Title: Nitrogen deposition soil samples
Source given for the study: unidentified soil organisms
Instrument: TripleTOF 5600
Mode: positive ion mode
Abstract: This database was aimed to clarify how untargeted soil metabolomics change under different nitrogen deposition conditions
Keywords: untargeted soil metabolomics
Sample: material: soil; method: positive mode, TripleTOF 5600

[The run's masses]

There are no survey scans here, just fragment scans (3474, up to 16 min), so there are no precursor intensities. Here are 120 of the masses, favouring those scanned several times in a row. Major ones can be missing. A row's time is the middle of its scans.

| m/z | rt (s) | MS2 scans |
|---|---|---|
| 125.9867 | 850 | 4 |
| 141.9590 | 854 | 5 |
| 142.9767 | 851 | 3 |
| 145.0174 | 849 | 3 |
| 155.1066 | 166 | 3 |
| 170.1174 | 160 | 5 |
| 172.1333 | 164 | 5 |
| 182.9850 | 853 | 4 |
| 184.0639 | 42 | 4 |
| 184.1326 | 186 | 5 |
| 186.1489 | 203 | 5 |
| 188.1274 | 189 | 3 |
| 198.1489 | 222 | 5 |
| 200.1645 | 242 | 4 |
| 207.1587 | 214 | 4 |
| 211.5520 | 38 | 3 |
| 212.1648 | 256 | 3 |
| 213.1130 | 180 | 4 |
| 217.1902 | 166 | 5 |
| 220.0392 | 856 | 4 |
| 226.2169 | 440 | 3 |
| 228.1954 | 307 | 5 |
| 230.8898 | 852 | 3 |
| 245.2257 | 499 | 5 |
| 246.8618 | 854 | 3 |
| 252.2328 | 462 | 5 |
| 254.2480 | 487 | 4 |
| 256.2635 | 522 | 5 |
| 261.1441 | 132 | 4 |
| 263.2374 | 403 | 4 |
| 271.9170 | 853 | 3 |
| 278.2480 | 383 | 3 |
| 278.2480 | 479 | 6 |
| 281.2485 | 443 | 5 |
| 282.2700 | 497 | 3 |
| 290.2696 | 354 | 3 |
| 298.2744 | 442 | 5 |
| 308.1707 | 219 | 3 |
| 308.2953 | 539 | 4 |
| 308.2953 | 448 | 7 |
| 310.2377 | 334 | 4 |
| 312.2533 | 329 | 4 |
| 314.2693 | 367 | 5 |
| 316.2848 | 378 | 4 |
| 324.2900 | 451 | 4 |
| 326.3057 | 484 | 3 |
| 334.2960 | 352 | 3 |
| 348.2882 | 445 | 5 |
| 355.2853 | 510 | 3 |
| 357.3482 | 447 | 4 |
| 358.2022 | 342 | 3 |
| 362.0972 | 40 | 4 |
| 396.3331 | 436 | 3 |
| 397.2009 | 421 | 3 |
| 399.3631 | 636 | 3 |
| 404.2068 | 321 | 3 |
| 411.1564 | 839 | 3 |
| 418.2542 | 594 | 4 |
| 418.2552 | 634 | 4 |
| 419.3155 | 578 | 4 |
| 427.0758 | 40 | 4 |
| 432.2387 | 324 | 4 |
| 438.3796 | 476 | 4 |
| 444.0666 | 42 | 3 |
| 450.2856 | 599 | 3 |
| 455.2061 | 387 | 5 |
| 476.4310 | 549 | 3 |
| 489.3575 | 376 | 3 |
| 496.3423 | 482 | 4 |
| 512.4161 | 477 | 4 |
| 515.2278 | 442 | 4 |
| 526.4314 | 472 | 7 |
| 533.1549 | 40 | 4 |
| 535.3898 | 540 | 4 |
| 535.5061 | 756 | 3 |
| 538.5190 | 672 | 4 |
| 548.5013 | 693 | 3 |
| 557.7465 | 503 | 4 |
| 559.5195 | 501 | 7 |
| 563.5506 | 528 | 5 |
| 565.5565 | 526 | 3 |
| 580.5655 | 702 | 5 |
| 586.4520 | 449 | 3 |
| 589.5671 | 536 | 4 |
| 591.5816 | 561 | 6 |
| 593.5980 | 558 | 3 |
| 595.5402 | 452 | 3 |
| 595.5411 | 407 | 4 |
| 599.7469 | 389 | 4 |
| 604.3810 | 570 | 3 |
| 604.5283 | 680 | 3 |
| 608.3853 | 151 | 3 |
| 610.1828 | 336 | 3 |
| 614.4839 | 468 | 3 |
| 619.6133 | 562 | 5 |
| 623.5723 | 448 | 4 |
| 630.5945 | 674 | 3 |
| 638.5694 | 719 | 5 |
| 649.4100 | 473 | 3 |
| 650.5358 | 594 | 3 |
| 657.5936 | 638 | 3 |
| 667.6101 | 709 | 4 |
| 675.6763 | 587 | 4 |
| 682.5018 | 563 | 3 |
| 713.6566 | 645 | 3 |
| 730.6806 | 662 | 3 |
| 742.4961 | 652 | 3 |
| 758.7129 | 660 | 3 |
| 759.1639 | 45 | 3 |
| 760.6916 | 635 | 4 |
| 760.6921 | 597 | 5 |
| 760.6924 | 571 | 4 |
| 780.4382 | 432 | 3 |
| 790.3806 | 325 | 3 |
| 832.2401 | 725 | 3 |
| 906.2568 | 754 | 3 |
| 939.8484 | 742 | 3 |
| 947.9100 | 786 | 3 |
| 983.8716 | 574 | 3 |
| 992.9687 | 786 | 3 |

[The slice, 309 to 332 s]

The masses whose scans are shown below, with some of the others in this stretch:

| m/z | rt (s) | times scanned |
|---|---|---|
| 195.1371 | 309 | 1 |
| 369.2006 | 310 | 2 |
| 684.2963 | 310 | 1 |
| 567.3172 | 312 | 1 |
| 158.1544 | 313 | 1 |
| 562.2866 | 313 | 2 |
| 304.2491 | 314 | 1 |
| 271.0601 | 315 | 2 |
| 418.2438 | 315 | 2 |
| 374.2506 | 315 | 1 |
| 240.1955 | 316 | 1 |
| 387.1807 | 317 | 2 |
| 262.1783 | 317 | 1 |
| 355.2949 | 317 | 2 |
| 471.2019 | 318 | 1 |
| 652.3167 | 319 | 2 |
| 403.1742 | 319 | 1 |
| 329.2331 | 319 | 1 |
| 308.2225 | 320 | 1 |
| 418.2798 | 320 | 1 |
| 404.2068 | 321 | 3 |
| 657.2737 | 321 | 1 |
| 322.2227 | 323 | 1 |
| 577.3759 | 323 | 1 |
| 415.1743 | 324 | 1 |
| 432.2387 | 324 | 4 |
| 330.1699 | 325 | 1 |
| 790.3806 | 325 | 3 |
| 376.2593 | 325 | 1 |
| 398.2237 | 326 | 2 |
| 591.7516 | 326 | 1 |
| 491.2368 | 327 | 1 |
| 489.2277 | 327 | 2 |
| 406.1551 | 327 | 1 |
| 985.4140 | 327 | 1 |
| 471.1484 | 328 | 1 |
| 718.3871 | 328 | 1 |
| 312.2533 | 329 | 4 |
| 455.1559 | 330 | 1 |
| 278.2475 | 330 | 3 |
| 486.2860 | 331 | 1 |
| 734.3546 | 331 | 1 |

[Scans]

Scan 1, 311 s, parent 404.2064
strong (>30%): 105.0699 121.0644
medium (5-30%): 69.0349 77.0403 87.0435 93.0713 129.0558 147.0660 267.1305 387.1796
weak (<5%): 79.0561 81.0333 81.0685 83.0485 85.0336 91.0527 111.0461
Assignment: Composition C22H30NO6+; not identified further.
Fragment ions:
- 81.0333 C5H5O+
- 83.0485 C5H7O+
- 87.0435 C4H7O2+
- 105.0699 C8H9+
- 121.0644 C8H9O+
- 129.0558 C6H9O3+
- 147.0660 C6H11O4+
- 387.1796 C22H27O6+ (NH3 lost)

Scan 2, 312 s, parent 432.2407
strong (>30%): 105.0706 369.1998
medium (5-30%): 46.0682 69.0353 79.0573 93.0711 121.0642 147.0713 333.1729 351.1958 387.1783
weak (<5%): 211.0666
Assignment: Best ion formula, uncertain: C25H30N5O2+.
Fragment ions:
- 93.0711 C7H9+
- 105.0706 C8H9+
- 121.0642 C8H9O+
- 333.1729 C20H21N4O+ (C5H9NO lost)
- 351.1958 C21H25N3O2+•

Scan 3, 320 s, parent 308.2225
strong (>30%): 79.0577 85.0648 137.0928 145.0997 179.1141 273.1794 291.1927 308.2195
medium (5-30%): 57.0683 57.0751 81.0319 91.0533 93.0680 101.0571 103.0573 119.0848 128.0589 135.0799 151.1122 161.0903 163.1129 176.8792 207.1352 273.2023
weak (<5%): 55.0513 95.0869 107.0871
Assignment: Composition C18H30NO3+; not identified further. Some main peaks are unassigned, so the spectrum may be mixed.

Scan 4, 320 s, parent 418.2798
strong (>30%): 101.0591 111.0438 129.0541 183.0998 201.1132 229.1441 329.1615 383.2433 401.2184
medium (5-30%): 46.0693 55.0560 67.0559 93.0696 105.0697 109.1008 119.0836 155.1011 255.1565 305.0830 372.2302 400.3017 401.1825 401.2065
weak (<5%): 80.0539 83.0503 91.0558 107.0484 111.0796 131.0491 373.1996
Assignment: Mass differences fit H2O + NH3 to 383.2433. Small ions: 109.1008 C8H13+, 105.0697 C8H9+, 93.0696 C7H9+. Formula: undetermined. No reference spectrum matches.

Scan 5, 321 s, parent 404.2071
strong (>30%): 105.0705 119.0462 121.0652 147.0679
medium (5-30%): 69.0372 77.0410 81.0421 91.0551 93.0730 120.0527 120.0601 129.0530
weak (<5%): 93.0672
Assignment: Composition C22H30NO6+; not identified further. Another ion of the same compound would help confirm this.
Fragment ions:
- 91.0551 C7H7+
- 105.0705 C8H9+
- 121.0652 C8H9O+

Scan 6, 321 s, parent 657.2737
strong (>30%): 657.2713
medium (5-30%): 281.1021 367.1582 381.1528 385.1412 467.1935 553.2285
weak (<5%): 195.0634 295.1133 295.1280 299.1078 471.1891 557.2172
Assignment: Likely formula C29H46O15 ([M+Na]+, ion C29H46NaO15+). Class: Carboxylic acids and derivatives.
Possible structures for C29H46O15 [M+Na]+ (probability):
- COC(=O)CC(C)OC(=O)CC(C)OC(=O)CC(C)OC(=O)CC(C)OC(=O)CC(C)OC(=O)CC(C)OC(=O)CC(C)O (in silico), p=18%
- something else, p=82%
Fragment ions:
- 195.0634 C8H12NaO4+
- 281.1021 C14H17O6+
- 471.1891 C22H31O11+
- 557.2172 C24H38NaO13+
- 657.2713 C29H46NaO15+ (precursor)

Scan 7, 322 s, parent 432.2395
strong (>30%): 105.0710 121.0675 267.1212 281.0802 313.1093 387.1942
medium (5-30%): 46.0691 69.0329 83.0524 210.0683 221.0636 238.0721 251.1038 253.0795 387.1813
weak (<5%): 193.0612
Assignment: Best ion formula, uncertain: C24H34NO6+. This scan alone may not settle the call. Some main peaks are unassigned, so the spectrum may be mixed.

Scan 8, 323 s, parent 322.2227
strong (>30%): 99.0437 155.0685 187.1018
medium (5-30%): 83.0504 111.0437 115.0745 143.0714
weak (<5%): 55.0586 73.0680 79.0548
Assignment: Best ion formula, uncertain: C15H32NO6+.

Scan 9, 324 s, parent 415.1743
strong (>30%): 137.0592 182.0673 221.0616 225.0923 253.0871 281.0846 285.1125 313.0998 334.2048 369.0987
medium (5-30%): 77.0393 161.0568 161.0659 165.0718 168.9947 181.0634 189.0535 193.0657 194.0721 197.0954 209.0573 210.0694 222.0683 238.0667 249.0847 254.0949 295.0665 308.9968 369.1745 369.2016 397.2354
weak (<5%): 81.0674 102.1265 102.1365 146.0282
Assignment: Best ion formula, uncertain: C23H27O7+.

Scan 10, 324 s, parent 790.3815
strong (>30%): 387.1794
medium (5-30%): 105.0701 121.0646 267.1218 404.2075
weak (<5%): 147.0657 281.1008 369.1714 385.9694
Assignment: Likely formula C22H26O6 ([2M+NH4]+, ion C44H56NO12+). Another ion of the same compound would help confirm this.
Fragment ions:
- 105.0701 C8H9+
- 121.0646 C8H9O+
- 267.1218 C14H19O5+
- 387.1794 C22H27O6+
- 404.2075 C22H30NO6+

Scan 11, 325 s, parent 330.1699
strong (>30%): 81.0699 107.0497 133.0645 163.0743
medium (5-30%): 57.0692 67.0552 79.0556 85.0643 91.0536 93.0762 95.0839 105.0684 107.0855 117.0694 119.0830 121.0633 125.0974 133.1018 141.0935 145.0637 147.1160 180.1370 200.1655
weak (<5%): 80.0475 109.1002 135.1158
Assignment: Likely c1cc(OCC2CO2)ccc1Cc1ccc(OCC2CO2)cc1 or a close isomer (C19H20O4, [M+NH4]+).
Possible structures for C19H20O4 [M+NH4]+ (probability):
- c1cc(OCC2CO2)ccc1Cc1ccc(OCC2CO2)cc1, p=42%
- c1ccc(OCC2CO2)c(Cc2ccccc2OCC2CO2)c1, p=4%
- something else, p=54%
Fragment ions:
- 57.0692 C4H9+
- 67.0552 C5H7+
- 81.0699 C6H9+
- 85.0643 C5H9O+
- 91.0536 C7H7+
- 107.0497 C7H7O+
- 107.0855 C8H11+
- 117.0694 C9H9+
- 133.0645 C9H9O+
- 133.1018 C10H13+
- 145.0637 C10H9O+
- 147.1160 C11H15+
- 163.0743 C10H11O2+
- 180.1370 C11H18NO+

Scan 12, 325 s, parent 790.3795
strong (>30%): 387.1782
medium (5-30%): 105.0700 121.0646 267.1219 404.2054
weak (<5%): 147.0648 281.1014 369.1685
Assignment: Likely formula C22H26O6 ([2M+NH4]+, ion C44H56NO12+). Another ion of the same compound would help confirm this.
Fragment ions:
- 105.0700 C8H9+
- 121.0646 C8H9O+
- 147.0648 C6H11O4+
- 267.1219 C14H19O5+
- 281.1014 C14H17O6+
- 369.1685 C22H25O5+
- 387.1782 C22H27O6+
- 404.2054 C22H30NO6+

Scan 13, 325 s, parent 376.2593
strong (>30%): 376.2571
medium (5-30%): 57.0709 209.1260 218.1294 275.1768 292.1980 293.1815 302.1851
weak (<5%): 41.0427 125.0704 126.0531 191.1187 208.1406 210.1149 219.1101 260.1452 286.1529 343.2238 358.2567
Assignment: Tentatively CC(C)(C)C(=O)Nc1cc(NC(=O)C(C)(C)C)cc(NC(=O)C(C)(C)C)c1 (C21H33N3O3, [M+H]+). Class: Benzene and substituted derivatives. This scan alone may not settle the call.
Possible structures for C21H33N3O3 [M+H]+ (probability):
- CC(C)(C)C(=O)Nc1cc(NC(=O)C(C)(C)C)cc(NC(=O)C(C)(C)C)c1, p=65%
- something else, p=35%
Fragment ions:
- 57.0709 C4H9+
- 125.0704 C6H9N2O+
- 191.1187 C11H15N2O+
- 218.1294 C12H16N3O+
- 275.1768 C16H23N2O2+
- 302.1851 C17H24N3O2+ (C4H10O lost)
- 376.2571 C21H34N3O3+ (precursor)

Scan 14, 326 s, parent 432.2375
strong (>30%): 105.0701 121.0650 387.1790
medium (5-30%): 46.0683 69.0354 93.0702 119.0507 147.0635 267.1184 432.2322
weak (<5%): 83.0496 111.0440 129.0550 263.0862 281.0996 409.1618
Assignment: Best ion formula, uncertain: C24H34NO6+.
Fragment ions:
- 93.0702 C7H9+
- 105.0701 C8H9+
- 121.0650 C8H9O+
- 387.1790 C22H27O6+ (C2H7N lost)

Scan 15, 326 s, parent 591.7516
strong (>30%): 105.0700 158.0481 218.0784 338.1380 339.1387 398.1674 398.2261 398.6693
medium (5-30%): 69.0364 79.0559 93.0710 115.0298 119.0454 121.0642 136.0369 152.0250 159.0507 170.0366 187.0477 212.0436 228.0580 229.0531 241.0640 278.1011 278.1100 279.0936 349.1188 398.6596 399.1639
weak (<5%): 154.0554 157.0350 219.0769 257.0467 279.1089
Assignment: Small ions: 105.0700 C8H9+, 93.0710 C7H9+. Formula: undetermined. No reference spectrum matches.

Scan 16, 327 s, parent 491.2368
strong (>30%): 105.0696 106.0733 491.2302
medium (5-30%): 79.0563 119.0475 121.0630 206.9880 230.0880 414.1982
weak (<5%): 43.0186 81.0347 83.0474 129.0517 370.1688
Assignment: Small ions: 105.0696 C8H9+. Tentative formulas, best first: C23H36N2NaO8+ 0.09. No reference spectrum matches.

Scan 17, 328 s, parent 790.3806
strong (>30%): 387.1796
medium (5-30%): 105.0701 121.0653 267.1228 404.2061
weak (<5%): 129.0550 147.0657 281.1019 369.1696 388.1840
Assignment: Best ion formula, uncertain: C44H56NO12+. Another ion of the same compound would help confirm this.
Fragment ions:
- 105.0701 C8H9+
- 121.0653 C8H9O+
- 147.0657 C6H11O4+
- 267.1228 C14H19O5+
- 281.1019 C14H17O6+
- 369.1696 C22H25O5+
- 387.1796 C22H27O6+
- 404.2061 C22H30NO6+

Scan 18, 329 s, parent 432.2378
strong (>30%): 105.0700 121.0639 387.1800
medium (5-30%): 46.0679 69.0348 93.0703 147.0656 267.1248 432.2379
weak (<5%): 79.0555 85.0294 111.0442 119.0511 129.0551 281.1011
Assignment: Best ion formula, uncertain: C24H34NO6+.
Fragment ions:
- 93.0703 C7H9+
- 105.0700 C8H9+
- 121.0639 C8H9O+
- 129.0551 C6H9O3+
- 147.0656 C6H11O4+
- 387.1800 C22H27O6+ (C2H7N lost)
- 432.2379 C24H34NO6+ (precursor)

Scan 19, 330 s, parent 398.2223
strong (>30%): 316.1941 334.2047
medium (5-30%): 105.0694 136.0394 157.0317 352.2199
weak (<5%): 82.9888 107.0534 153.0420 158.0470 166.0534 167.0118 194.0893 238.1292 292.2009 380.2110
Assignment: Mass differences fit CH2O2 + H2O to 334.2047. Formula: undetermined. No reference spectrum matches.

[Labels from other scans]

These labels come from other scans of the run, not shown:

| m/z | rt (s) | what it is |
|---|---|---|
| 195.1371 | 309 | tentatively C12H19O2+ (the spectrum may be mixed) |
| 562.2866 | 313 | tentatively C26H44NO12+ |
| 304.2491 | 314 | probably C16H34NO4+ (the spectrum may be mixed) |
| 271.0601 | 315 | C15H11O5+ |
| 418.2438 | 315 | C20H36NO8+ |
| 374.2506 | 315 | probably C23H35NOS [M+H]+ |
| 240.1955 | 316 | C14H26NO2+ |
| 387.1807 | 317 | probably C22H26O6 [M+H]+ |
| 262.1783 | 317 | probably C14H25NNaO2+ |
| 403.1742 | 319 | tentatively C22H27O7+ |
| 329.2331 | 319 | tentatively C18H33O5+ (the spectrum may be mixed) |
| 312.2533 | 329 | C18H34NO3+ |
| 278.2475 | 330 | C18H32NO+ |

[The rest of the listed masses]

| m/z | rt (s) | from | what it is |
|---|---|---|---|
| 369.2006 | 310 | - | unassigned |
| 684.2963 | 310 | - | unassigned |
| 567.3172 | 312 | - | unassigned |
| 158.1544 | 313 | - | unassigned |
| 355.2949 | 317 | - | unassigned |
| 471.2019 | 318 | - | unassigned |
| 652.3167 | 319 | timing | probably [M+NH4]+ of the molecule that gives 657.2737 (C29H46O15) |
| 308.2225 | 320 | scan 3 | probably C18H30NO3+ (the spectrum may be mixed) |
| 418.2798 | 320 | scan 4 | unassigned |
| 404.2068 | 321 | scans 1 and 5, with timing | probably [M+NH4]+ of the molecule that gives 387.1807 (C22H26O6) |
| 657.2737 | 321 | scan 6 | probably C29H46O15 [M+Na]+ |
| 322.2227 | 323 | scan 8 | tentatively C15H32NO6+ |
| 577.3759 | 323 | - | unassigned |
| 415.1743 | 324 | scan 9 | tentatively C23H27O7+ |
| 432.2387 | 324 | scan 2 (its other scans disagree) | tentatively C25H30N5O2+ |
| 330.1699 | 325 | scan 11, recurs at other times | likely c1cc(OCC2CO2)ccc1Cc1ccc(OCC2CO2)cc1 or an isomer, C19H20O4 [M+NH4]+, usually a lab contaminant (perhaps background, or a peak's tail) |
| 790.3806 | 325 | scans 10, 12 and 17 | probably C22H26O6 [2M+NH4]+ |
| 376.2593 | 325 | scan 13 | tentatively CC(C)(C)C(=O)Nc1cc(NC(=O)C(C)(C)C)cc(NC(=O)C(C)(C)C)c1, C21H33N3O3 [M+H]+, usually a lab contaminant |
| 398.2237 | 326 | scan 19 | unassigned |
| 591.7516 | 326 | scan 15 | unassigned |
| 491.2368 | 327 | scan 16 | unassigned |
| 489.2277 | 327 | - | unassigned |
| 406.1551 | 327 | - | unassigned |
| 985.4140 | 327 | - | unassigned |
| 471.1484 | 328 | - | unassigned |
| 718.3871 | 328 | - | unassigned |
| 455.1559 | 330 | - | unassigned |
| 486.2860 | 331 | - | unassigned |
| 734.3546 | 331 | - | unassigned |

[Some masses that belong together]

- At 317 s, 2 masses probably come from one molecule, C22H26O6: 387.1807 [M+H]+ and 404.2068 [M+NH4]+.
- At 321 s, 2 masses probably come from one molecule, C29H46O15: 657.2737 [M+Na]+ and 652.3167 [M+NH4]+.